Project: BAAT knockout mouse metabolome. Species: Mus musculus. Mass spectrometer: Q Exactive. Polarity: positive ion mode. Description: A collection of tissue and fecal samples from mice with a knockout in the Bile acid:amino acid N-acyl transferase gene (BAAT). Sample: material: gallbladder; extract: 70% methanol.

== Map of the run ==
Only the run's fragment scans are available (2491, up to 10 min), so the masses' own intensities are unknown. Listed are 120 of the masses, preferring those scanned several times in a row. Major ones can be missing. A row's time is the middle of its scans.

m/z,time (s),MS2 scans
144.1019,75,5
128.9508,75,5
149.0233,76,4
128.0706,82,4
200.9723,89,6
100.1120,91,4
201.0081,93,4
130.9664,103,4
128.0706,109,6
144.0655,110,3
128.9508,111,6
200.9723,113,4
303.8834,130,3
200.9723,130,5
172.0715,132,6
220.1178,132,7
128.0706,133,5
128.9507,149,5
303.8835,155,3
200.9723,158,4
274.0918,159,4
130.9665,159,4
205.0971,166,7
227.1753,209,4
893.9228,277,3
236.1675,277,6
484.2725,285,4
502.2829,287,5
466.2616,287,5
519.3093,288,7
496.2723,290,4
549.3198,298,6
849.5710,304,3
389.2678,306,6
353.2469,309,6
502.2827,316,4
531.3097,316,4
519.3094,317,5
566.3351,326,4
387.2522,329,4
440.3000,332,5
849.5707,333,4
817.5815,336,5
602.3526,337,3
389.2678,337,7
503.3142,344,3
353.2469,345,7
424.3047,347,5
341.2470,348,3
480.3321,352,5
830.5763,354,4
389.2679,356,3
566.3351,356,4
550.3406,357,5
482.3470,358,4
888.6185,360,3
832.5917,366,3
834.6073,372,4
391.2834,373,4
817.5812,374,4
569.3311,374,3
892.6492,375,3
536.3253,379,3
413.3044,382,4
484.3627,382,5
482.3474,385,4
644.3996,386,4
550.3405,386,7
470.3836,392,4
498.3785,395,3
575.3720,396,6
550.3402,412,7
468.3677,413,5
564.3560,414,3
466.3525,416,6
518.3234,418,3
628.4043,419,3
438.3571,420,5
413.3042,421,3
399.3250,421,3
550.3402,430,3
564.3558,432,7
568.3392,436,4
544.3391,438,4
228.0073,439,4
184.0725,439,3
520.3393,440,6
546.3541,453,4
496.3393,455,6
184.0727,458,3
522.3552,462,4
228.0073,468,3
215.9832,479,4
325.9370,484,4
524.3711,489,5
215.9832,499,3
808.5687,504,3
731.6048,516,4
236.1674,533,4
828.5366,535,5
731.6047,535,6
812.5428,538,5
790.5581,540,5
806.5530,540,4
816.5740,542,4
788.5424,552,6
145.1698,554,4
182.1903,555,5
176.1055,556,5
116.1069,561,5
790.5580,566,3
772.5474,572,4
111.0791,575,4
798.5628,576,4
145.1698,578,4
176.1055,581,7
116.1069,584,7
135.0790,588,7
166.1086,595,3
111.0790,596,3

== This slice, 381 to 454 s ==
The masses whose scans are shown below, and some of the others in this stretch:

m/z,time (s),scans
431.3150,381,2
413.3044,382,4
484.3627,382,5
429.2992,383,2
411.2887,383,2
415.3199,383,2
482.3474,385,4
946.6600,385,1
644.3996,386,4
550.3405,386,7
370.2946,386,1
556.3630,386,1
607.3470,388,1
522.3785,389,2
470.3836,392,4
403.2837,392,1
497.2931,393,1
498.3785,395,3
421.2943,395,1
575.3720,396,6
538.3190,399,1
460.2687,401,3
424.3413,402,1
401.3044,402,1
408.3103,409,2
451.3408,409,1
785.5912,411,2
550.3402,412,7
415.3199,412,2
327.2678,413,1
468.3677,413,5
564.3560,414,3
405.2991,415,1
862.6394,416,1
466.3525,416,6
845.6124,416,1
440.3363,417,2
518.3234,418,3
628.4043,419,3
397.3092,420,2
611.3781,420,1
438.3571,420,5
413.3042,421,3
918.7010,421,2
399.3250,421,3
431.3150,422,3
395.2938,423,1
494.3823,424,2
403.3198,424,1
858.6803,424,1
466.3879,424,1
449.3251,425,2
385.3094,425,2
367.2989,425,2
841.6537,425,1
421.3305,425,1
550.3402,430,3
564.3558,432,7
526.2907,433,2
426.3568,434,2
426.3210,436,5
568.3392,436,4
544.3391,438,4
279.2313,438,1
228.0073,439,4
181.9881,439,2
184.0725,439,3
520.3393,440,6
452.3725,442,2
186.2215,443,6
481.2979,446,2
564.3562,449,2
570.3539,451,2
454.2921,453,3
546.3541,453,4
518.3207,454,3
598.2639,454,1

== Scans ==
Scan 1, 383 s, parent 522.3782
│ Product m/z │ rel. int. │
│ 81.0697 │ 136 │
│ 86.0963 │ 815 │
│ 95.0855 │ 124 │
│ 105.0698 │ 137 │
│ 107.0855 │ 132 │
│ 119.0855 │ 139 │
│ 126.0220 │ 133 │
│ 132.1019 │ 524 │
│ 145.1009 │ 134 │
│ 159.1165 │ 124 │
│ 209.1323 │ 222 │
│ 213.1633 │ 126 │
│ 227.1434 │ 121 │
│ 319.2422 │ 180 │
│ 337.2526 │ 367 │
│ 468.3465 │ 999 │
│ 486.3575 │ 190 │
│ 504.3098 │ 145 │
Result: Leucocholic acid, CC(C)CC(NC(=O)CCC(C)C1CCC2C3C(O)CC4CC(O)CCC4(C)C3CC(O)C12C)C(=O)O or a close isomer (C30H51NO6, [M+H]+). Estimated probability 0.91. Likely class: Steroids and steroid derivatives.
Assigned peaks:
  m/z 486.3575 C30H48NO4+
  m/z 468.3465 C30H46NO3+
  m/z 227.1434 C16H19O+
  m/z 213.1633 C16H21+
  m/z 209.1323 C16H17+
  m/z 159.1165 C12H15+
  m/z 145.1009 C11H13+
  m/z 132.1019 C6H14NO2+
  m/z 119.0855 C9H11+
  m/z 107.0855 C8H11+
  m/z 105.0698 C8H9+
  m/z 95.0855 C7H11+
  m/z 86.0963 C5H12N+
  m/z 81.0697 C6H9+

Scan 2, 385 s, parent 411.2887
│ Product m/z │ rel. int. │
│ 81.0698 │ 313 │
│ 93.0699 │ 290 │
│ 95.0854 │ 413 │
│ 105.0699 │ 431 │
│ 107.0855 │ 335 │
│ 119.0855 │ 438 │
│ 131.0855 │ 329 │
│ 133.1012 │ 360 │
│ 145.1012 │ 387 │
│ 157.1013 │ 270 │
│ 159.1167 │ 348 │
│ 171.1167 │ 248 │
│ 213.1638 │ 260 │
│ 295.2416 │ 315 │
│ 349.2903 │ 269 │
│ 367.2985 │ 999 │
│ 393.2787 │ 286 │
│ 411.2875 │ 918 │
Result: The ion is C27H39O3+. May be an in-source fragment. Estimated probability 1.00.
Assigned peaks:
  m/z 411.2875 C27H39O3+ precursor
  m/z 393.2787 C27H37O2+
  m/z 367.2985 C26H39O+
  m/z 295.2416 C22H31+
  m/z 213.1638 C16H21+
  m/z 171.1167 C13H15+
  m/z 159.1167 C12H15+
  m/z 157.1013 C12H13+
  m/z 145.1012 C11H13+
  m/z 133.1012 C10H13+
  m/z 131.0855 C10H11+
  m/z 119.0855 C9H11+
  m/z 107.0855 C8H11+
  m/z 105.0699 C8H9+
  m/z 95.0854 C7H11+
  m/z 93.0699 C7H9+
  m/z 81.0698 C6H9+

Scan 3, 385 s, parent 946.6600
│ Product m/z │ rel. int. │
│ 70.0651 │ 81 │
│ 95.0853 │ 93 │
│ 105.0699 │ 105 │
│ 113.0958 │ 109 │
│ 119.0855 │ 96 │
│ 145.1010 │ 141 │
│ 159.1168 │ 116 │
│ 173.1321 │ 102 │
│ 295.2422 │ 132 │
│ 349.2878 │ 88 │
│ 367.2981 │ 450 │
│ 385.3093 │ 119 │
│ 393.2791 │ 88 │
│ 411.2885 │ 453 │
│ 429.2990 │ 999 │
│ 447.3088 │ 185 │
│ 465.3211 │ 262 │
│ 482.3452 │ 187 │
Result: C54H92NO12+; most likely C27H44O6 as [2M+NH4]+. No structure assigned. Estimated probability 0.92. Likely class: Steroids and steroid derivatives. This ion alone may not settle the call.
Assigned peaks:
  m/z 465.3211 C27H45O6+
  m/z 447.3088 C27H43O5+
  m/z 429.2990 C27H41O4+
  m/z 411.2885 C27H39O3+
  m/z 393.2791 C27H37O2+
  m/z 385.3093 C26H41O2+
  m/z 367.2981 C26H39O+
  m/z 349.2878 C26H37+
  m/z 295.2422 C22H31+
  m/z 173.1321 C13H17+
  m/z 159.1168 C12H15+
  m/z 145.1010 C11H13+
  m/z 119.0855 C9H11+
  m/z 113.0958 C7H13O+
  m/z 105.0699 C8H9+
  m/z 95.0853 C7H11+
  m/z 70.0651 C4H8N+

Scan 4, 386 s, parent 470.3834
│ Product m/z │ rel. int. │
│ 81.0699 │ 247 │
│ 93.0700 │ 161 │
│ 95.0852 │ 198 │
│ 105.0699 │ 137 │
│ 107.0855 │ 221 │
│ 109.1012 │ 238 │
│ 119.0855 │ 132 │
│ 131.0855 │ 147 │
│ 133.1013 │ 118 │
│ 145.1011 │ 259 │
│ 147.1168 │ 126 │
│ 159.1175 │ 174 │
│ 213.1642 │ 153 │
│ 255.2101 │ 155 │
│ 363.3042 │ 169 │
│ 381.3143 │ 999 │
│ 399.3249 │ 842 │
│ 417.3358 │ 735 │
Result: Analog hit: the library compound | CCC1C(O)C2C(CC(O)C3(C)C(C(C)CC(C)C(=O)O)CCC23)C2(C)CCC(O)CC12 | [M+NH4]+ | delta +2.0157 | +H2. 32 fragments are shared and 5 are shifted. Likely C27H48O5, observed as [M+NH4]+. Treat the relationship as a lead only.
Assigned peaks:
  m/z 417.3358 C27H45O3+
  m/z 399.3249 C27H43O2+
  m/z 255.2101 C19H27+
  m/z 213.1642 C16H21+
  m/z 159.1175 C12H15+
  m/z 147.1168 C11H15+
  m/z 145.1011 C11H13+
  m/z 133.1013 C10H13+
  m/z 131.0855 C10H11+
  m/z 119.0855 C9H11+
  m/z 109.1012 C8H13+
  m/z 107.0855 C8H11+
  m/z 105.0699 C8H9+
  m/z 95.0852 C7H11+
  m/z 93.0700 C7H9+
  m/z 81.0699 C6H9+

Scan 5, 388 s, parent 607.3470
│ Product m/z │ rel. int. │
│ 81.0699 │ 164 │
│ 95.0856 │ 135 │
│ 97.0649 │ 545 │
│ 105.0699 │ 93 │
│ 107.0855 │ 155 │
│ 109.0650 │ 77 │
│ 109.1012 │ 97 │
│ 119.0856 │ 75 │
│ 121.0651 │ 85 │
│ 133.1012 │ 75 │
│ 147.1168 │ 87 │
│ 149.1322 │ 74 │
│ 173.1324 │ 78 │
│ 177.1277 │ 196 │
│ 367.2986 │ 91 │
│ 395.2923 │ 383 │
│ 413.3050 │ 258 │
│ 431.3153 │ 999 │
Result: C33H51O10+; most likely C33H50O10 as [M+H]+. No structure assigned. Estimated probability 0.96. Likely class: Steroids and steroid derivatives.
Assigned peaks:
  m/z 431.3153 C27H43O4+
  m/z 413.3050 C27H41O3+
  m/z 367.2986 C26H39O+
  m/z 177.1277 C12H17O+
  m/z 173.1324 C13H17+
  m/z 149.1322 C11H17+
  m/z 147.1168 C11H15+
  m/z 133.1012 C10H13+
  m/z 121.0651 C8H9O+
  m/z 119.0856 C9H11+
  m/z 109.1012 C8H13+
  m/z 109.0650 C7H9O+
  m/z 107.0855 C8H11+
  m/z 105.0699 C8H9+
  m/z 97.0649 C6H9O+
  m/z 95.0856 C7H11+
  m/z 81.0699 C6H9+

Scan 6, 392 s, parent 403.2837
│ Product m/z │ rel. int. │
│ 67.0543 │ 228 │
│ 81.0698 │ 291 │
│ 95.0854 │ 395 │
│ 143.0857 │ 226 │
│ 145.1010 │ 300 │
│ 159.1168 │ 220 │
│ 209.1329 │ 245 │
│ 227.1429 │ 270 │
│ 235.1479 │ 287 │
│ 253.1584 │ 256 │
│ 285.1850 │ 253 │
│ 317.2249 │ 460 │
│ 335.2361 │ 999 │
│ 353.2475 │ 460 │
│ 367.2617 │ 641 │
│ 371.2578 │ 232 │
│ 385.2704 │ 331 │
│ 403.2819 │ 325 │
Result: The ion is C25H39O4+. Estimated probability 0.99. Likely class: Steroids and steroid derivatives.
Assigned peaks:
  m/z 403.2819 C25H39O4+ precursor
  m/z 371.2578 C24H35O3+
  m/z 367.2617 C25H35O2+
  m/z 353.2475 C24H33O2+
  m/z 335.2361 C24H31O+
  m/z 317.2249 C24H29+
  m/z 285.1850 C19H25O2+
  m/z 227.1429 C16H19O+
  m/z 209.1329 C16H17+
  m/z 159.1168 C12H15+
  m/z 145.1010 C11H13+
  m/z 143.0857 C11H11+
  m/z 95.0854 C7H11+
  m/z 81.0698 C6H9+
  m/z 67.0543 C5H7+

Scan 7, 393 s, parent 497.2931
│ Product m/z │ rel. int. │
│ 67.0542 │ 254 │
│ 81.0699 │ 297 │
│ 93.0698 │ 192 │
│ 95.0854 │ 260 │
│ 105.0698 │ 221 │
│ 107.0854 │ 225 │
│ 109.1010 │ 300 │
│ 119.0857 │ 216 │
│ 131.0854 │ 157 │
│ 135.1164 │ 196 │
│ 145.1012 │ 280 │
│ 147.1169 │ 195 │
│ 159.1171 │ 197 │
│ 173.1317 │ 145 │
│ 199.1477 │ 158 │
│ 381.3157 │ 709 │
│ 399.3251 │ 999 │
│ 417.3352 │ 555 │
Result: The ion is C27H45O6S+. Estimated probability 1.00. Likely class: Steroids and steroid derivatives.
Assigned peaks:
  m/z 417.3352 C27H45O3+
  m/z 399.3251 C27H43O2+
  m/z 199.1477 C15H19+
  m/z 173.1317 C13H17+
  m/z 159.1171 C12H15+
  m/z 147.1169 C11H15+
  m/z 145.1012 C11H13+
  m/z 135.1164 C10H15+
  m/z 131.0854 C10H11+
  m/z 119.0857 C9H11+
  m/z 109.1010 C8H13+
  m/z 107.0854 C8H11+
  m/z 105.0698 C8H9+
  m/z 95.0854 C7H11+
  m/z 93.0698 C7H9+
  m/z 81.0699 C6H9+
  m/z 67.0542 C5H7+

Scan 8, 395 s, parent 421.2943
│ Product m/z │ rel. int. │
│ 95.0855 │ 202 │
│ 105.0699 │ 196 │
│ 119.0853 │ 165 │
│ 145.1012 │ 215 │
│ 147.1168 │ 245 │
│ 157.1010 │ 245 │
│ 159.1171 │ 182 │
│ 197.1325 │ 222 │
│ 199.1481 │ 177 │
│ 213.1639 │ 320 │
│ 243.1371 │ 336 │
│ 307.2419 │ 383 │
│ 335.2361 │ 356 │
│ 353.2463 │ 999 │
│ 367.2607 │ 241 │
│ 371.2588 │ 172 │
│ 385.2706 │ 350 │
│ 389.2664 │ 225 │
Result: COC(=O)CCC(C)C1CCC2C3C(O)CC4CC(O)CCC4(C)C3CC(=O)C12C or a close isomer (C25H40O5, [M+H]+). Estimated probability 0.93. Likely class: Steroids and steroid derivatives.
Possible structures for C25H40O5 [M+H]+ (probability):
  COC(=O)CCC(C)C1CCC2C3C(O)CC4CC(O)CCC4(C)C3CC(=O)C12C, p=0.34
  COC(=O)CCC(C)C1CCC2C3CCC4CC(O)CCC4(C)C3C(O)C(=O)C12C, p=0.10
  COC1CCC2(C)C(C1)CC(O)C1C2CC(=O)C2(C)C(C(C)CCC(=O)O)CCC12 (in silico), p=0.03
  something else, p=0.53
Assigned peaks:
  m/z 371.2588 C24H35O3+
  m/z 353.2463 C24H33O2+
  m/z 335.2361 C24H31O+
  m/z 307.2419 C23H31+
  m/z 213.1639 C16H21+
  m/z 199.1481 C15H19+
  m/z 197.1325 C15H17+
  m/z 159.1171 C12H15+
  m/z 157.1010 C12H13+
  m/z 147.1168 C11H15+
  m/z 145.1012 C11H13+
  m/z 119.0853 C9H11+
  m/z 105.0699 C8H9+
  m/z 95.0855 C7H11+

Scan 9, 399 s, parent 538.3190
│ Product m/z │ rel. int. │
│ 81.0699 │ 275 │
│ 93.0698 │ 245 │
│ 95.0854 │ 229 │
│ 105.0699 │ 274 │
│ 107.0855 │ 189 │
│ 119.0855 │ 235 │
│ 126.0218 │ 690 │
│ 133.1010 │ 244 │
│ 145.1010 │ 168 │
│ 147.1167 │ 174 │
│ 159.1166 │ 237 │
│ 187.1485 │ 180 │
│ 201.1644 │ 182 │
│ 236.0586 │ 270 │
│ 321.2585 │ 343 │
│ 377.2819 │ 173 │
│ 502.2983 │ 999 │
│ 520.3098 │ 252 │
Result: The ion is C29H48NO6S+. Estimated probability 0.97. Likely class: Steroids and steroid derivatives.
Assigned peaks:
  m/z 520.3098 C29H46NO5S+
  m/z 502.2983 C29H44NO4S+
  m/z 321.2585 C24H33+
  m/z 236.0586 C8H14NO5S+
  m/z 201.1644 C15H21+
  m/z 187.1485 C14H19+
  m/z 159.1166 C12H15+
  m/z 147.1167 C11H15+
  m/z 145.1010 C11H13+
  m/z 133.1010 C10H13+
  m/z 126.0218 C2H8NO3S+
  m/z 119.0855 C9H11+
  m/z 107.0855 C8H11+
  m/z 105.0699 C8H9+
  m/z 95.0854 C7H11+
  m/z 93.0698 C7H9+
  m/z 81.0699 C6H9+

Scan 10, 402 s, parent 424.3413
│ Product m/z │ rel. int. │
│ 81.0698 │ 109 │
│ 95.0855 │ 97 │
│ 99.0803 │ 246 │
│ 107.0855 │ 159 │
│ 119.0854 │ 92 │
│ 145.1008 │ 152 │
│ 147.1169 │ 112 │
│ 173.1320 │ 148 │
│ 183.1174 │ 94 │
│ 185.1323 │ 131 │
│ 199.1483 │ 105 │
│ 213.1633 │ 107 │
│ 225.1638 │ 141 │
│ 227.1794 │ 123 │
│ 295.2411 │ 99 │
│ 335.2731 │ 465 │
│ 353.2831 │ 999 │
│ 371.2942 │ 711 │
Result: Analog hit: trihydroxycholestanoic acid | CC(CCCC(C)C1CCC2C3C(O)CC4CC(O)CCC4(C)C3CC(O)C12C)C(=O)O | [M+NH4]+ | delta -44.0262 | -C2H4O. (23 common, 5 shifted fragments) Formula C25H42O4, [M+NH4]+. Treat the relationship as a lead only.
Assigned peaks:
  m/z 371.2942 C25H39O2+
  m/z 353.2831 C25H37O+
  m/z 335.2731 C25H35+
  m/z 227.1794 C17H23+
  m/z 225.1638 C17H21+
  m/z 213.1633 C16H21+
  m/z 199.1483 C15H19+
  m/z 185.1323 C14H17+
  m/z 173.1320 C13H17+
  m/z 147.1169 C11H15+
  m/z 145.1008 C11H13+
  m/z 119.0854 C9H11+
  m/z 107.0855 C8H11+
  m/z 95.0855 C7H11+
  m/z 81.0698 C6H9+

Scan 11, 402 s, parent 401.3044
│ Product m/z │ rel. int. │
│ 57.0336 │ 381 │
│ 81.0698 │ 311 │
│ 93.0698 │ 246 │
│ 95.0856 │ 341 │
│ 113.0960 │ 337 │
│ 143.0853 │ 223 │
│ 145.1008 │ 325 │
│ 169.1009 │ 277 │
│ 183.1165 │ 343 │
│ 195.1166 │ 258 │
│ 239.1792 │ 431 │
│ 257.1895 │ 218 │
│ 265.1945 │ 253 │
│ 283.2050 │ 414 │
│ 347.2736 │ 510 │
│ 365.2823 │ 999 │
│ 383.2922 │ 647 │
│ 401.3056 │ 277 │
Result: The ion is C26H41O3+. Estimated probability 1.00. Likely class: Steroids and steroid derivatives.
Assigned peaks:
  m/z 401.3056 C26H41O3+ precursor
  m/z 365.2823 C26H37O+
  m/z 347.2736 C26H35+
  m/z 283.2050 C20H27O+
  m/z 257.1895 C18H25O+
  m/z 239.1792 C18H23+
  m/z 195.1166 C15H15+
  m/z 183.1165 C14H15+
  m/z 169.1009 C13H13+
  m/z 145.1008 C11H13+
  m/z 143.0853 C11H11+
  m/z 113.0960 C7H13O+
  m/z 95.0856 C7H11+
  m/z 93.0698 C7H9+
  m/z 81.0698 C6H9+
  m/z 57.0336 C3H5O+

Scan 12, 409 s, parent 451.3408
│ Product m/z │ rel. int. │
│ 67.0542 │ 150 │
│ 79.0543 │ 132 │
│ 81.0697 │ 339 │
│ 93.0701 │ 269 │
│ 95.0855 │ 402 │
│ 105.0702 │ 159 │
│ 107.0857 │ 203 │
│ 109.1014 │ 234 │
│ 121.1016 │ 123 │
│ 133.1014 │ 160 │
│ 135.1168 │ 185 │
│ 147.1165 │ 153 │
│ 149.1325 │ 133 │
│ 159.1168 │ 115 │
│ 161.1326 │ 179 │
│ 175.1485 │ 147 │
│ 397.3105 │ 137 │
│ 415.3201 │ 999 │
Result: The ion is C27H47O5+. Estimated probability 1.00. Likely class: Steroids and steroid derivatives.
Assigned peaks:
  m/z 415.3201 C27H43O3+
  m/z 397.3105 C27H41O2+
  m/z 175.1485 C13H19+
  m/z 161.1326 C12H17+
  m/z 159.1168 C12H15+
  m/z 149.1325 C11H17+
  m/z 147.1165 C11H15+
  m/z 135.1168 C10H15+
  m/z 133.1014 C10H13+
  m/z 121.1016 C9H13+
  m/z 109.1014 C8H13+
  m/z 107.0857 C8H11+
  m/z 105.0702 C8H9+
  m/z 95.0855 C7H11+
  m/z 93.0701 C7H9+
  m/z 81.0697 C6H9+
  m/z 79.0543 C6H7+
  m/z 67.0542 C5H7+

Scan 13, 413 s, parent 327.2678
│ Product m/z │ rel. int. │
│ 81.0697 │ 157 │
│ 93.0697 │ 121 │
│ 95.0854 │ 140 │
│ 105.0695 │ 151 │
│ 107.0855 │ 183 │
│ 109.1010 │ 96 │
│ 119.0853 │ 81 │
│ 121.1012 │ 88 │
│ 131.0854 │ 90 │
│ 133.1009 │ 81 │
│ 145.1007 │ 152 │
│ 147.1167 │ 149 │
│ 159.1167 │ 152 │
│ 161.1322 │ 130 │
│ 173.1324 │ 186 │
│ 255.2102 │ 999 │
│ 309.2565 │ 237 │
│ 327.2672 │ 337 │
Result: The ion is C23H35O+. Estimated probability 1.00. Likely class: Steroids and steroid derivatives.
Assigned peaks:
  m/z 327.2672 C23H35O+ precursor
  m/z 309.2565 C23H33+
  m/z 255.2102 C19H27+
  m/z 173.1324 C13H17+
  m/z 161.1322 C12H17+
  m/z 159.1167 C12H15+
  m/z 147.1167 C11H15+
  m/z 145.1007 C11H13+
  m/z 133.1009 C10H13+
  m/z 131.0854 C10H11+
  m/z 121.1012 C9H13+
  m/z 119.0853 C9H11+
  m/z 109.1010 C8H13+
  m/z 107.0855 C8H11+
  m/z 105.0695 C8H9+
  m/z 95.0854 C7H11+
  m/z 93.0697 C7H9+
  m/z 81.0697 C6H9+

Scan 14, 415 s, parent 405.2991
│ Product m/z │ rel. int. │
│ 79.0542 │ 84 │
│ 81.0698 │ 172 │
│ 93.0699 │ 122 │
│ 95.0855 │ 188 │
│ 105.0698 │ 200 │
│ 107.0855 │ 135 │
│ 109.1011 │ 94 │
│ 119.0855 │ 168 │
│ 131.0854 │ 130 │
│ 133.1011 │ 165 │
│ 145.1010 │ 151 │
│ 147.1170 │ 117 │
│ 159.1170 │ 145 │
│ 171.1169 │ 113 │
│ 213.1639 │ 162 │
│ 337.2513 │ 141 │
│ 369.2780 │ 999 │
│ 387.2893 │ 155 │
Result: The ion is C25H41O4+. Estimated probability 1.00. Likely class: Steroids and steroid derivatives.
Assigned peaks:
  m/z 387.2893 C25H39O3+
  m/z 369.2780 C25H37O2+
  m/z 337.2513 C24H33O+
  m/z 213.1639 C16H21+
  m/z 171.1169 C13H15+
  m/z 159.1170 C12H15+
  m/z 147.1170 C11H15+
  m/z 145.1010 C11H13+
  m/z 133.1011 C10H13+
  m/z 131.0854 C10H11+
  m/z 119.0855 C9H11+
  m/z 109.1011 C8H13+
  m/z 107.0855 C8H11+
  m/z 105.0698 C8H9+
  m/z 95.0855 C7H11+
  m/z 93.0699 C7H9+
  m/z 81.0698 C6H9+
  m/z 79.0542 C6H7+

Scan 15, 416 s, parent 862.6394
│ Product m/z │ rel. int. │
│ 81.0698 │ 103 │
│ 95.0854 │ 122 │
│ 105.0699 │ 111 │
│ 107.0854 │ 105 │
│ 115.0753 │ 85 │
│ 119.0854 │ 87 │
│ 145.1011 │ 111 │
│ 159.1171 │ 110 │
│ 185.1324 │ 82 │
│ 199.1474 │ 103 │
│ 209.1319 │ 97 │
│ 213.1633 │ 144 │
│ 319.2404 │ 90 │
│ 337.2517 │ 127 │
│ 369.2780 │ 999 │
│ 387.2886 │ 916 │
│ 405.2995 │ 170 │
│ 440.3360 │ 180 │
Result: [2M+NH4]+ of C25H42O5; a weak lead is Cholic Acid, Methyl Ester, COC(=O)CCC(C)C1CCC2C3C(O)CC4CC(O)CCC4(C)C3CC(O)C12C or something close to it. This ion alone may not settle the call. Estimated probability 0.63.
Assigned peaks:
  m/z 440.3360 C25H46NO5+
  m/z 405.2995 C25H41O4+
  m/z 387.2886 C25H39O3+
  m/z 369.2780 C25H37O2+
  m/z 337.2517 C24H33O+
  m/z 213.1633 C16H21+
  m/z 209.1319 C16H17+
  m/z 199.1474 C15H19+
  m/z 185.1324 C14H17+
  m/z 159.1171 C12H15+
  m/z 145.1011 C11H13+
  m/z 119.0854 C9H11+
  m/z 115.0753 C6H11O2+
  m/z 107.0854 C8H11+
  m/z 105.0699 C8H9+
  m/z 95.0854 C7H11+
  m/z 81.0698 C6H9+

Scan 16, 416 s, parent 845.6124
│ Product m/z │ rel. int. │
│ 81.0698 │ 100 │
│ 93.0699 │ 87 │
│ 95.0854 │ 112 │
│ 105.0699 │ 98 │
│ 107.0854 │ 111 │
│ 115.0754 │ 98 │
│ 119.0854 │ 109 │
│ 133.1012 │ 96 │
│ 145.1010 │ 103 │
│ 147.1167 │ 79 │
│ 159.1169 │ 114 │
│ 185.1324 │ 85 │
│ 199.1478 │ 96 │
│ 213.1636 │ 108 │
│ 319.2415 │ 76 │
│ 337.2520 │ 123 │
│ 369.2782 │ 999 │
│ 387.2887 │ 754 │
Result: Elutes with scan 15, and together they fit one molecule, C25H42O5, as [2M+NH4]+ there and [2M+H]+ here. So this ion is probably C50H85O10+.
Assigned peaks:
  m/z 387.2887 C25H39O3+
  m/z 369.2782 C25H37O2+
  m/z 337.2520 C24H33O+
  m/z 319.2415 C24H31+
  m/z 213.1636 C16H21+
  m/z 199.1478 C15H19+
  m/z 185.1324 C14H17+
  m/z 159.1169 C12H15+
  m/z 147.1167 C11H15+
  m/z 145.1010 C11H13+
  m/z 133.1012 C10H13+
  m/z 119.0854 C9H11+
  m/z 115.0754 C6H11O2+
  m/z 107.0854 C8H11+
  m/z 105.0699 C8H9+
  m/z 95.0854 C7H11+
  m/z 93.0699 C7H9+
  m/z 81.0698 C6H9+

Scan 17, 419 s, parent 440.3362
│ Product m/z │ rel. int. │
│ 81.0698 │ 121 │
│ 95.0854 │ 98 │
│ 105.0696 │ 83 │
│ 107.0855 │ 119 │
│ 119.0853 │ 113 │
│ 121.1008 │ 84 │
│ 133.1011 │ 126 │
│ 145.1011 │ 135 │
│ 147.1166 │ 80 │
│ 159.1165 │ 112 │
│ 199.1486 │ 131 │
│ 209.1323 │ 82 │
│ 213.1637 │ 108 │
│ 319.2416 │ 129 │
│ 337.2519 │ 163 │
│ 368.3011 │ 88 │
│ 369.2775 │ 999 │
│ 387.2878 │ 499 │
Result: Comes out with scan 15, and together they fit one molecule, C25H42O5, as [2M+NH4]+ there and [M+NH4]+ here. Cholic Acid, Methyl Ester, COC(=O)CCC(C)C1CCC2C3C(O)CC4CC(O)CCC4(C)C3CC(O)C12C or a close isomer (C25H42O5, [M+NH4]+). Estimated probability 0.91. Likely class: Steroids and steroid derivatives.
Possible structures for C25H42O5 [M+NH4]+ (probability):
  Cholic Acid, Methyl Ester, COC(=O)CCC(C)C1CCC2C3C(O)CC4CC(O)CCC4(C)C3CC(O)C12C, p=0.27
  CC(CC(C)C1CCC2C3C(O)CC4CC(O)CCC4(C)C3CC(O)C12C)C(=O)O, p=0.06
  COC(=O)CCC(C)C1CC(O)C2C3C(O)CC4CC(O)CCC4(C)C3CCC12C, p=0.03
  something else, p=0.64
Assigned peaks:
  m/z 387.2878 C25H39O3+
  m/z 369.2775 C25H37O2+
  m/z 337.2519 C24H33O+
  m/z 213.1637 C16H21+
  m/z 209.1323 C16H17+
  m/z 199.1486 C15H19+
  m/z 159.1165 C12H15+
  m/z 147.1166 C11H15+
  m/z 145.1011 C11H13+
  m/z 133.1011 C10H13+
  m/z 121.1008 C9H13+
  m/z 119.0853 C9H11+
  m/z 107.0855 C8H11+
  m/z 105.0696 C8H9+
  m/z 95.0854 C7H11+
  m/z 81.0698 C6H9+

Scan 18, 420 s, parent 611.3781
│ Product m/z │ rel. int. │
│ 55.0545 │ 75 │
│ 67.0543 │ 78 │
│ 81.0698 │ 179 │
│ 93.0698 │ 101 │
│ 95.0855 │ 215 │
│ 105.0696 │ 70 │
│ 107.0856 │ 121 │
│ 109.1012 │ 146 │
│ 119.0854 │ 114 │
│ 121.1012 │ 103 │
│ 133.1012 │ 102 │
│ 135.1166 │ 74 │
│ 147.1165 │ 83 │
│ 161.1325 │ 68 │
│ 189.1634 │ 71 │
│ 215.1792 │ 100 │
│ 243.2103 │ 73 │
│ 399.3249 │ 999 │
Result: The ion is C33H55O10+. Estimated probability 0.98. Likely class: Steroids and steroid derivatives.
Assigned peaks:
  m/z 399.3249 C27H43O2+
  m/z 243.2103 C18H27+
  m/z 215.1792 C16H23+
  m/z 189.1634 C14H21+
  m/z 161.1325 C12H17+
  m/z 147.1165 C11H15+
  m/z 135.1166 C10H15+
  m/z 133.1012 C10H13+
  m/z 121.1012 C9H13+
  m/z 119.0854 C9H11+
  m/z 109.1012 C8H13+
  m/z 107.0856 C8H11+
  m/z 105.0696 C8H9+
  m/z 95.0855 C7H11+
  m/z 93.0698 C7H9+
  m/z 81.0698 C6H9+
  m/z 67.0543 C5H7+
  m/z 55.0545 C4H7+

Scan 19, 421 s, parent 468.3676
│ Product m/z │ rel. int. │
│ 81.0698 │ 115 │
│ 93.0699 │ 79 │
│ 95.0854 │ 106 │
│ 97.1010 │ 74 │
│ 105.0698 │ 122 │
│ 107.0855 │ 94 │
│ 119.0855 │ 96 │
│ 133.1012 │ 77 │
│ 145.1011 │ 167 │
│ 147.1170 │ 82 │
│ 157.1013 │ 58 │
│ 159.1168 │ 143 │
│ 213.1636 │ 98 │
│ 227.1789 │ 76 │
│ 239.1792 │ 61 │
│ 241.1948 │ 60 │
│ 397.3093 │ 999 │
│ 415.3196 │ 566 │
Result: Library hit: trihydroxycholestanoic acid; C27H46O5; [M+NH4]+; CC(CCCC(C)C1CCC2C3C(O)CC4CC(O)CCC4(C)C3CC(O)C12C)C(=O)O. Compound class: Lipids and lipid-like molecules > Steroids and steroid derivatives.
Assigned peaks:
  m/z 415.3196 C27H43O3+
  m/z 397.3093 C27H41O2+
  m/z 241.1948 C18H25+
  m/z 227.1789 C17H23+
  m/z 213.1636 C16H21+
  m/z 159.1168 C12H15+
  m/z 157.1013 C12H13+
  m/z 147.1170 C11H15+
  m/z 145.1011 C11H13+
  m/z 133.1012 C10H13+
  m/z 119.0855 C9H11+
  m/z 107.0855 C8H11+
  m/z 105.0698 C8H9+
  m/z 97.1010 C7H13+
  m/z 95.0854 C7H11+
  m/z 93.0699 C7H9+
  m/z 81.0698 C6H9+

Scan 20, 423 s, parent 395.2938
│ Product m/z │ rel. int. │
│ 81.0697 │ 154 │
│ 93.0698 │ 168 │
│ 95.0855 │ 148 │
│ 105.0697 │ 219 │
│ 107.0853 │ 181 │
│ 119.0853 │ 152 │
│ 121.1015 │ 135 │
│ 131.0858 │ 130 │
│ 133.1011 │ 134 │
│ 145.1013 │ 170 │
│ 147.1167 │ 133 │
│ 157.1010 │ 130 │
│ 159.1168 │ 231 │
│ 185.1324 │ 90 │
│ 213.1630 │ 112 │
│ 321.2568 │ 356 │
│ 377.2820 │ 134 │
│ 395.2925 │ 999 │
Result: The ion is C27H39O2+. Estimated probability 0.99.
Assigned peaks:
  m/z 395.2925 C27H39O2+ precursor
  m/z 377.2820 C27H37O+
  m/z 321.2568 C24H33+
  m/z 213.1630 C16H21+
  m/z 185.1324 C14H17+
  m/z 159.1168 C12H15+
  m/z 157.1010 C12H13+
  m/z 147.1167 C11H15+
  m/z 145.1013 C11H13+
  m/z 133.1011 C10H13+
  m/z 131.0858 C10H11+
  m/z 121.1015 C9H13+
  m/z 119.0853 C9H11+
  m/z 107.0853 C8H11+
  m/z 105.0697 C8H9+
  m/z 95.0855 C7H11+
  m/z 93.0698 C7H9+
  m/z 81.0697 C6H9+

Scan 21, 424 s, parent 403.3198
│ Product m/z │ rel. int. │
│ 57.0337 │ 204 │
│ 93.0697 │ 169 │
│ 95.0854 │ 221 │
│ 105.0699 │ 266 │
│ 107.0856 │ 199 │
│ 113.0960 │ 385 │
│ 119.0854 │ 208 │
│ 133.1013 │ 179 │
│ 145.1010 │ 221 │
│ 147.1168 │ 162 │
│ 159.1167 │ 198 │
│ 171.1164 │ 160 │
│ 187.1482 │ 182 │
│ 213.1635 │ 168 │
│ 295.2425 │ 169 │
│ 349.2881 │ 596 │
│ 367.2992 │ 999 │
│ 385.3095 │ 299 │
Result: The ion is C26H43O3+. Estimated probability 1.00. Likely class: Steroids and steroid derivatives.
Assigned peaks:
  m/z 385.3095 C26H41O2+
  m/z 367.2992 C26H39O+
  m/z 349.2881 C26H37+
  m/z 213.1635 C16H21+
  m/z 187.1482 C14H19+
  m/z 171.1164 C13H15+
  m/z 159.1167 C12H15+
  m/z 147.1168 C11H15+
  m/z 145.1010 C11H13+
  m/z 133.1013 C10H13+
  m/z 119.0854 C9H11+
  m/z 113.0960 C7H13O+
  m/z 107.0856 C8H11+
  m/z 105.0699 C8H9+
  m/z 95.0854 C7H11+
  m/z 93.0697 C7H9+
  m/z 57.0337 C3H5O+

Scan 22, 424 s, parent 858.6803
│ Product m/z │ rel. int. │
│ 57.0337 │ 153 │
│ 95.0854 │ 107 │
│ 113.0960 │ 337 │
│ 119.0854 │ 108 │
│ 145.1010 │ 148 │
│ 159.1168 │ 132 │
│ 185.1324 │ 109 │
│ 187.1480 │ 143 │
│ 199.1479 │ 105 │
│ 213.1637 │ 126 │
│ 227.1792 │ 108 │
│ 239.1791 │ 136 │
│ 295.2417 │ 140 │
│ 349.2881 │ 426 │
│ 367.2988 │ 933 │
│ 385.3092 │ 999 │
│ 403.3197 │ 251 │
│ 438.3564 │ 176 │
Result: [2M+NH4]+ of C26H44O4; a weak lead is CCC(=O)CCC(C)C1CCC2C3C(O)CC4CC(O)CCC4(C)C3CC(O)C12C or something close to it. Estimated probability 0.50. Likely class: Steroids and steroid derivatives. This ion alone may not settle the call.
Assigned peaks:
  m/z 438.3564 C26H48NO4+
  m/z 403.3197 C26H43O3+
  m/z 385.3092 C26H41O2+
  m/z 367.2988 C26H39O+
  m/z 349.2881 C26H37+
  m/z 295.2417 C22H31+
  m/z 239.1791 C18H23+
  m/z 227.1792 C17H23+
  m/z 213.1637 C16H21+
  m/z 199.1479 C15H19+
  m/z 187.1480 C14H19+
  m/z 185.1324 C14H17+
  m/z 159.1168 C12H15+
  m/z 145.1010 C11H13+
  m/z 119.0854 C9H11+
  m/z 113.0960 C7H13O+
  m/z 95.0854 C7H11+
  m/z 57.0337 C3H5O+

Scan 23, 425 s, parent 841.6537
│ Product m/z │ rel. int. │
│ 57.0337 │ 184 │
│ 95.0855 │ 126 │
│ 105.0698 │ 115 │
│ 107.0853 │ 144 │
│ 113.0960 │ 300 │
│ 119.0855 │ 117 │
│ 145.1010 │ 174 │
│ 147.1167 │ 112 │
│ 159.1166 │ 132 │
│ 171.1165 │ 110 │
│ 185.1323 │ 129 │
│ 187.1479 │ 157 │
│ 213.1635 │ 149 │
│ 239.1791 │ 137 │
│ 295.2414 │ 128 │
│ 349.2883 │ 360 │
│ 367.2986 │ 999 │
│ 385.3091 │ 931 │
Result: Appears at about the same time as scan 22, and the two masses fit one molecule, C26H44O4, as [2M+NH4]+ there and [2M+H]+ here. So this ion is probably C52H89O8+.
Assigned peaks:
  m/z 385.3091 C26H41O2+
  m/z 367.2986 C26H39O+
  m/z 349.2883 C26H37+
  m/z 295.2414 C22H31+
  m/z 239.1791 C18H23+
  m/z 213.1635 C16H21+
  m/z 187.1479 C14H19+
  m/z 185.1323 C14H17+
  m/z 171.1165 C13H15+
  m/z 159.1166 C12H15+
  m/z 147.1167 C11H15+
  m/z 145.1010 C11H13+
  m/z 119.0855 C9H11+
  m/z 113.0960 C7H13O+
  m/z 107.0853 C8H11+
  m/z 105.0698 C8H9+
  m/z 95.0855 C7H11+
  m/z 57.0337 C3H5O+

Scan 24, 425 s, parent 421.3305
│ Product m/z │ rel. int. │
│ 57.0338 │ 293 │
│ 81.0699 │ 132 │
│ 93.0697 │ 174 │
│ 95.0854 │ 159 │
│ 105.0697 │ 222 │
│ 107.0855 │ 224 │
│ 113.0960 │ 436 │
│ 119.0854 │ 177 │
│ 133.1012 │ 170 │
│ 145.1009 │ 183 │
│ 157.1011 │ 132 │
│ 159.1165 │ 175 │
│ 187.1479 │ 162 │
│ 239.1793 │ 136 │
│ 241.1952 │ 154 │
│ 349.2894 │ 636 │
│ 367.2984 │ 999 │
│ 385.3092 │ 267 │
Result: Comes out with scan 22, and the two masses fit one molecule, C26H44O4, as [2M+NH4]+ there and [M+H]+ here. So this ion is probably C26H45O4+.
Assigned peaks:
  m/z 385.3092 C26H41O2+
  m/z 367.2984 C26H39O+
  m/z 349.2894 C26H37+
  m/z 187.1479 C14H19+
  m/z 159.1165 C12H15+
  m/z 157.1011 C12H13+
  m/z 145.1009 C11H13+
  m/z 133.1012 C10H13+
  m/z 119.0854 C9H11+
  m/z 113.0960 C7H13O+
  m/z 107.0855 C8H11+
  m/z 105.0697 C8H9+
  m/z 95.0854 C7H11+
  m/z 93.0697 C7H9+
  m/z 81.0699 C6H9+
  m/z 57.0338 C3H5O+

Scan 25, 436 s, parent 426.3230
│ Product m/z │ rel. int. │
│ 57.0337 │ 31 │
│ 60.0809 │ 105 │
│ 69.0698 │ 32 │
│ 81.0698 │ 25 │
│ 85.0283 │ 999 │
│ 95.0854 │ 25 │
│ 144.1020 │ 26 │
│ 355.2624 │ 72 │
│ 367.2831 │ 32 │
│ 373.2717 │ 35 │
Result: acylcarnitine; CAR 17:2;O; C24H43NO5; [M+H]+.
Assigned peaks:
  m/z 355.2624 C24H35O2+
  m/z 85.0283 C4H5O2+
  m/z 60.0809 C3H10N+

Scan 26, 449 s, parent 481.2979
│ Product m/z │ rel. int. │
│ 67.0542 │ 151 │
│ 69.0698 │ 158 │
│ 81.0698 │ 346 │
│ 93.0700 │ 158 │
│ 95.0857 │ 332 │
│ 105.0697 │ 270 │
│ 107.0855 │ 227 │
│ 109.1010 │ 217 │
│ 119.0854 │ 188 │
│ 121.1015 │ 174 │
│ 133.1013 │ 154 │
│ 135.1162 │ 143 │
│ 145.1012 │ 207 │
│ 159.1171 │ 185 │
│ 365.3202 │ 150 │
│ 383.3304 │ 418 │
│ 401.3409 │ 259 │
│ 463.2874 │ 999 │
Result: The ion is C27H45O5S+. Estimated probability 0.97. Likely class: Steroids and steroid derivatives.
Assigned peaks:
  m/z 463.2874 C27H43O4S+
  m/z 401.3409 C27H45O2+
  m/z 383.3304 C27H43O+
  m/z 159.1171 C12H15+
  m/z 145.1012 C11H13+
  m/z 135.1162 C10H15+
  m/z 133.1013 C10H13+
  m/z 121.1015 C9H13+
  m/z 119.0854 C9H11+
  m/z 109.1010 C8H13+
  m/z 107.0855 C8H11+
  m/z 105.0697 C8H9+
  m/z 95.0857 C7H11+
  m/z 93.0700 C7H9+
  m/z 81.0698 C6H9+
  m/z 69.0698 C5H9+
  m/z 67.0542 C5H7+

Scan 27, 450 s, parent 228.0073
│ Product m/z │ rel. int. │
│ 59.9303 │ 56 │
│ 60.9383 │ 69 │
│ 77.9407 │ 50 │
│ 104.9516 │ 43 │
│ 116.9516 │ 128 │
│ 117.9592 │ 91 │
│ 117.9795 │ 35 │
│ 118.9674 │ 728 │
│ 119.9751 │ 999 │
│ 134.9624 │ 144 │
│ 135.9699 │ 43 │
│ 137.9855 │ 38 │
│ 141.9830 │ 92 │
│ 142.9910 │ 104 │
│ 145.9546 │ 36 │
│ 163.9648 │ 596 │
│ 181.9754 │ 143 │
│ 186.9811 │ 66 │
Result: Reads as inorganic or metal-containing ion. Estimated probability 0.80.

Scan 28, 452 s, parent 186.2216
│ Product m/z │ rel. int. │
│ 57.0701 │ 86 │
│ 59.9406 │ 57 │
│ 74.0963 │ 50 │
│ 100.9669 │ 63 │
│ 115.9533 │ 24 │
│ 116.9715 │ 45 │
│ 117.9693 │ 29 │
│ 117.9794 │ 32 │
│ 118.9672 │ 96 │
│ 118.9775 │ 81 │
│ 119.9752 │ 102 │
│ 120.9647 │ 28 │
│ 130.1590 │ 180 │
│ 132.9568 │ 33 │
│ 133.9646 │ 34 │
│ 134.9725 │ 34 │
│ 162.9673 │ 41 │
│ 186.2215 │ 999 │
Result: The ion is C12H28N+.

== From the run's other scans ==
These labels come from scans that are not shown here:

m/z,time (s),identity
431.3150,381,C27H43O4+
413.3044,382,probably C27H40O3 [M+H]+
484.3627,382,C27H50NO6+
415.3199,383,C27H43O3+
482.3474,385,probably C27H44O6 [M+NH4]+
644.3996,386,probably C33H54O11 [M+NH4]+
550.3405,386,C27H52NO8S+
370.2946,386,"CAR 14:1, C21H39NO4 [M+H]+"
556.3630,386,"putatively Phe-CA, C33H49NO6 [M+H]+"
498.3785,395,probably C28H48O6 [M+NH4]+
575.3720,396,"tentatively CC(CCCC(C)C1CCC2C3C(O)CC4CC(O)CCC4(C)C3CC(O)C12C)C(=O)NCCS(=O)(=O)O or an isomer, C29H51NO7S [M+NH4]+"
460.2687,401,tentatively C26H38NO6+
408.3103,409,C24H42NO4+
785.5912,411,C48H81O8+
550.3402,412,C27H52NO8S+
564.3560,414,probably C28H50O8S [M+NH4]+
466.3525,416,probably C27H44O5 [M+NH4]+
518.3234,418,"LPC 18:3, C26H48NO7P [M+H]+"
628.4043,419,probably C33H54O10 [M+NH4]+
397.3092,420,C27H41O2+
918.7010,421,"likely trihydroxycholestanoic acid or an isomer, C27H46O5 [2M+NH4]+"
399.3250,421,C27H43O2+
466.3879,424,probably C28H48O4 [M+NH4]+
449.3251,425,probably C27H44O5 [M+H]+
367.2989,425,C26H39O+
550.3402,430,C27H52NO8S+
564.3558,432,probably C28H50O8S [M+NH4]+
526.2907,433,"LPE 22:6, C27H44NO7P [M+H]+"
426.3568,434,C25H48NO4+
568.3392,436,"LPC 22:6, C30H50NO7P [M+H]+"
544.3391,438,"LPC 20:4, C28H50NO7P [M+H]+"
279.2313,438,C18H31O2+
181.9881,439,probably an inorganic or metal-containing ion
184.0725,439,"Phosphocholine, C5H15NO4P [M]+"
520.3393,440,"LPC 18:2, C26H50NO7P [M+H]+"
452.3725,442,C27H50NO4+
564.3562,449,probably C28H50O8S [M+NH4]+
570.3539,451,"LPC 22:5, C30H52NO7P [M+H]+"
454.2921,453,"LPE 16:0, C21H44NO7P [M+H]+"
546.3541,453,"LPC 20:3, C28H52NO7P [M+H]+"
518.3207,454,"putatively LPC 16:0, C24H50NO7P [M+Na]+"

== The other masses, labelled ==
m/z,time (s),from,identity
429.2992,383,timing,probably [M+H-2H2O]+ of the molecule that gives 482.3474 (C27H44O6)
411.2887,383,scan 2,C27H39O3+
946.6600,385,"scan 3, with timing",probably [2M+NH4]+ of the molecule that gives 482.3474 (C27H44O6)
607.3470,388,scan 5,probably C33H50O10 [M+H]+
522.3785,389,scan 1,"Leucocholic acid or an isomer, C30H51NO6 [M+H]+"
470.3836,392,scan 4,probably C27H48O5 [M+NH4]+
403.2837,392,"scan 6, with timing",probably [M+H-H2O]+ of the molecule that gives 421.2943 (C25H40O5)
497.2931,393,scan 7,C27H45O6S+
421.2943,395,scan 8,"COC(=O)CCC(C)C1CCC2C3C(O)CC4CC(O)CCC4(C)C3CC(=O)C12C or an isomer, C25H40O5 [M+H]+"
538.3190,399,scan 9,C29H48NO6S+
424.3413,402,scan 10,probably C25H42O4 [M+NH4]+
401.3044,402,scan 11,C26H41O3+
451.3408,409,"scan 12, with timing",probably [M+H]+ of the molecule that gives 468.3677 (putatively trihydroxycholestanoic acid)
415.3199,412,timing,probably [M+H-2H2O]+ of the molecule that gives 468.3677 (putatively trihydroxycholestanoic acid)
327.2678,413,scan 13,C23H35O+
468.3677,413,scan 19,"putatively trihydroxycholestanoic acid, C27H46O5 [M+NH4]+"
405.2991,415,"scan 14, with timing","probably [M+H-H2O]+ of the molecule that gives 440.3363 (Cholic Acid, Methyl Ester or an isomer)"
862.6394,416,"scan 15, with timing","probably [2M+NH4]+ of the molecule that gives 440.3363 (Cholic Acid, Methyl Ester or an isomer)"
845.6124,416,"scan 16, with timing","probably [2M+H]+ of the molecule that gives 440.3363 (Cholic Acid, Methyl Ester or an isomer)"
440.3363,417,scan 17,"Cholic Acid, Methyl Ester or an isomer, C25H42O5 [M+NH4]+"
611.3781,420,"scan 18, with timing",probably [M+H]+ of the molecule that gives 628.4043 (C33H54O10)
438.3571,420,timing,probably [M+NH4]+ of the molecule that gives 858.6803 (C26H44O4)
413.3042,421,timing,probably [M+H-2H2O]+ of the molecule that gives 449.3251 (C27H44O5)
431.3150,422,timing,probably [M+H-H2O]+ of the molecule that gives 449.3251 (C27H44O5)
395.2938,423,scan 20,C27H39O2+
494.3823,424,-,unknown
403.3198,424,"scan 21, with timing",probably [M+H-H2O]+ of the molecule that gives 858.6803 (C26H44O4)
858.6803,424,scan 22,"tentatively CCC(=O)CCC(C)C1CCC2C3C(O)CC4CC(O)CCC4(C)C3CC(O)C12C or an isomer, C26H44O4 [2M+NH4]+"
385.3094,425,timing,probably [M+H-2H2O]+ of the molecule that gives 858.6803 (C26H44O4)
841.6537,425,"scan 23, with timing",probably [2M+H]+ of the molecule that gives 858.6803 (C26H44O4)
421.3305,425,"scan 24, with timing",probably [M+H]+ of the molecule that gives 858.6803 (C26H44O4)
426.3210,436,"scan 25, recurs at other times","CAR 17:2;O, C24H43NO5 [M+H]+ (perhaps background, or a peak's tail)"
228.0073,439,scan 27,probably an inorganic or metal-containing ion
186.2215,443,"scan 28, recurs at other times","probably C12H28N+ (perhaps background, or a peak's tail)"
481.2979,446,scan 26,C27H45O5S+
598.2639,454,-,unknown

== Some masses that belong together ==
- At 385 s, 3 masses probably come from one molecule, C27H44O6: 482.3474 [M+NH4]+, 429.2992 [M+H-2H2O]+ and 946.6600 [2M+NH4]+.
- At 395 s, 2 masses probably come from one molecule, COC(=O)CCC(C)C1CCC2C3C(O)CC4CC(O)CCC4(C)C3CC(=O)C12C or an isomer (C25H40O5): 421.2943 [M+H]+ and 403.2837 [M+H-H2O]+.
- At 413 s, 3 masses probably come from one molecule, putatively trihydroxycholestanoic acid (C27H46O5): 468.3677 [M+NH4]+, 451.3408 [M+H]+ and 415.3199 [M+H-2H2O]+.
- At 417 s, 4 masses probably come from one molecule, Cholic Acid, Methyl Ester or an isomer (C25H42O5): 440.3363 [M+NH4]+, 405.2991 [M+H-H2O]+, 845.6124 [2M+H]+ and 862.6394 [2M+NH4]+.
- At 419 s, 2 masses probably come from one molecule, C33H54O10: 628.4043 [M+NH4]+ and 611.3781 [M+H]+.
- At 424 s, 6 masses probably come from one molecule, tentatively CCC(=O)CCC(C)C1CCC2C3C(O)CC4CC(O)CCC4(C)C3CC(O)C12C or an isomer (C26H44O4): 858.6803 [2M+NH4]+, 421.3305 [M+H]+, 438.3571 [M+NH4]+, 403.3198 [M+H-H2O]+, 385.3094 [M+H-2H2O]+ and 841.6537 [2M+H]+.
- At 425 s, 3 masses probably come from one molecule, C27H44O5: 449.3251 [M+H]+, 431.3150 [M+H-H2O]+ and 413.3042 [M+H-2H2O]+.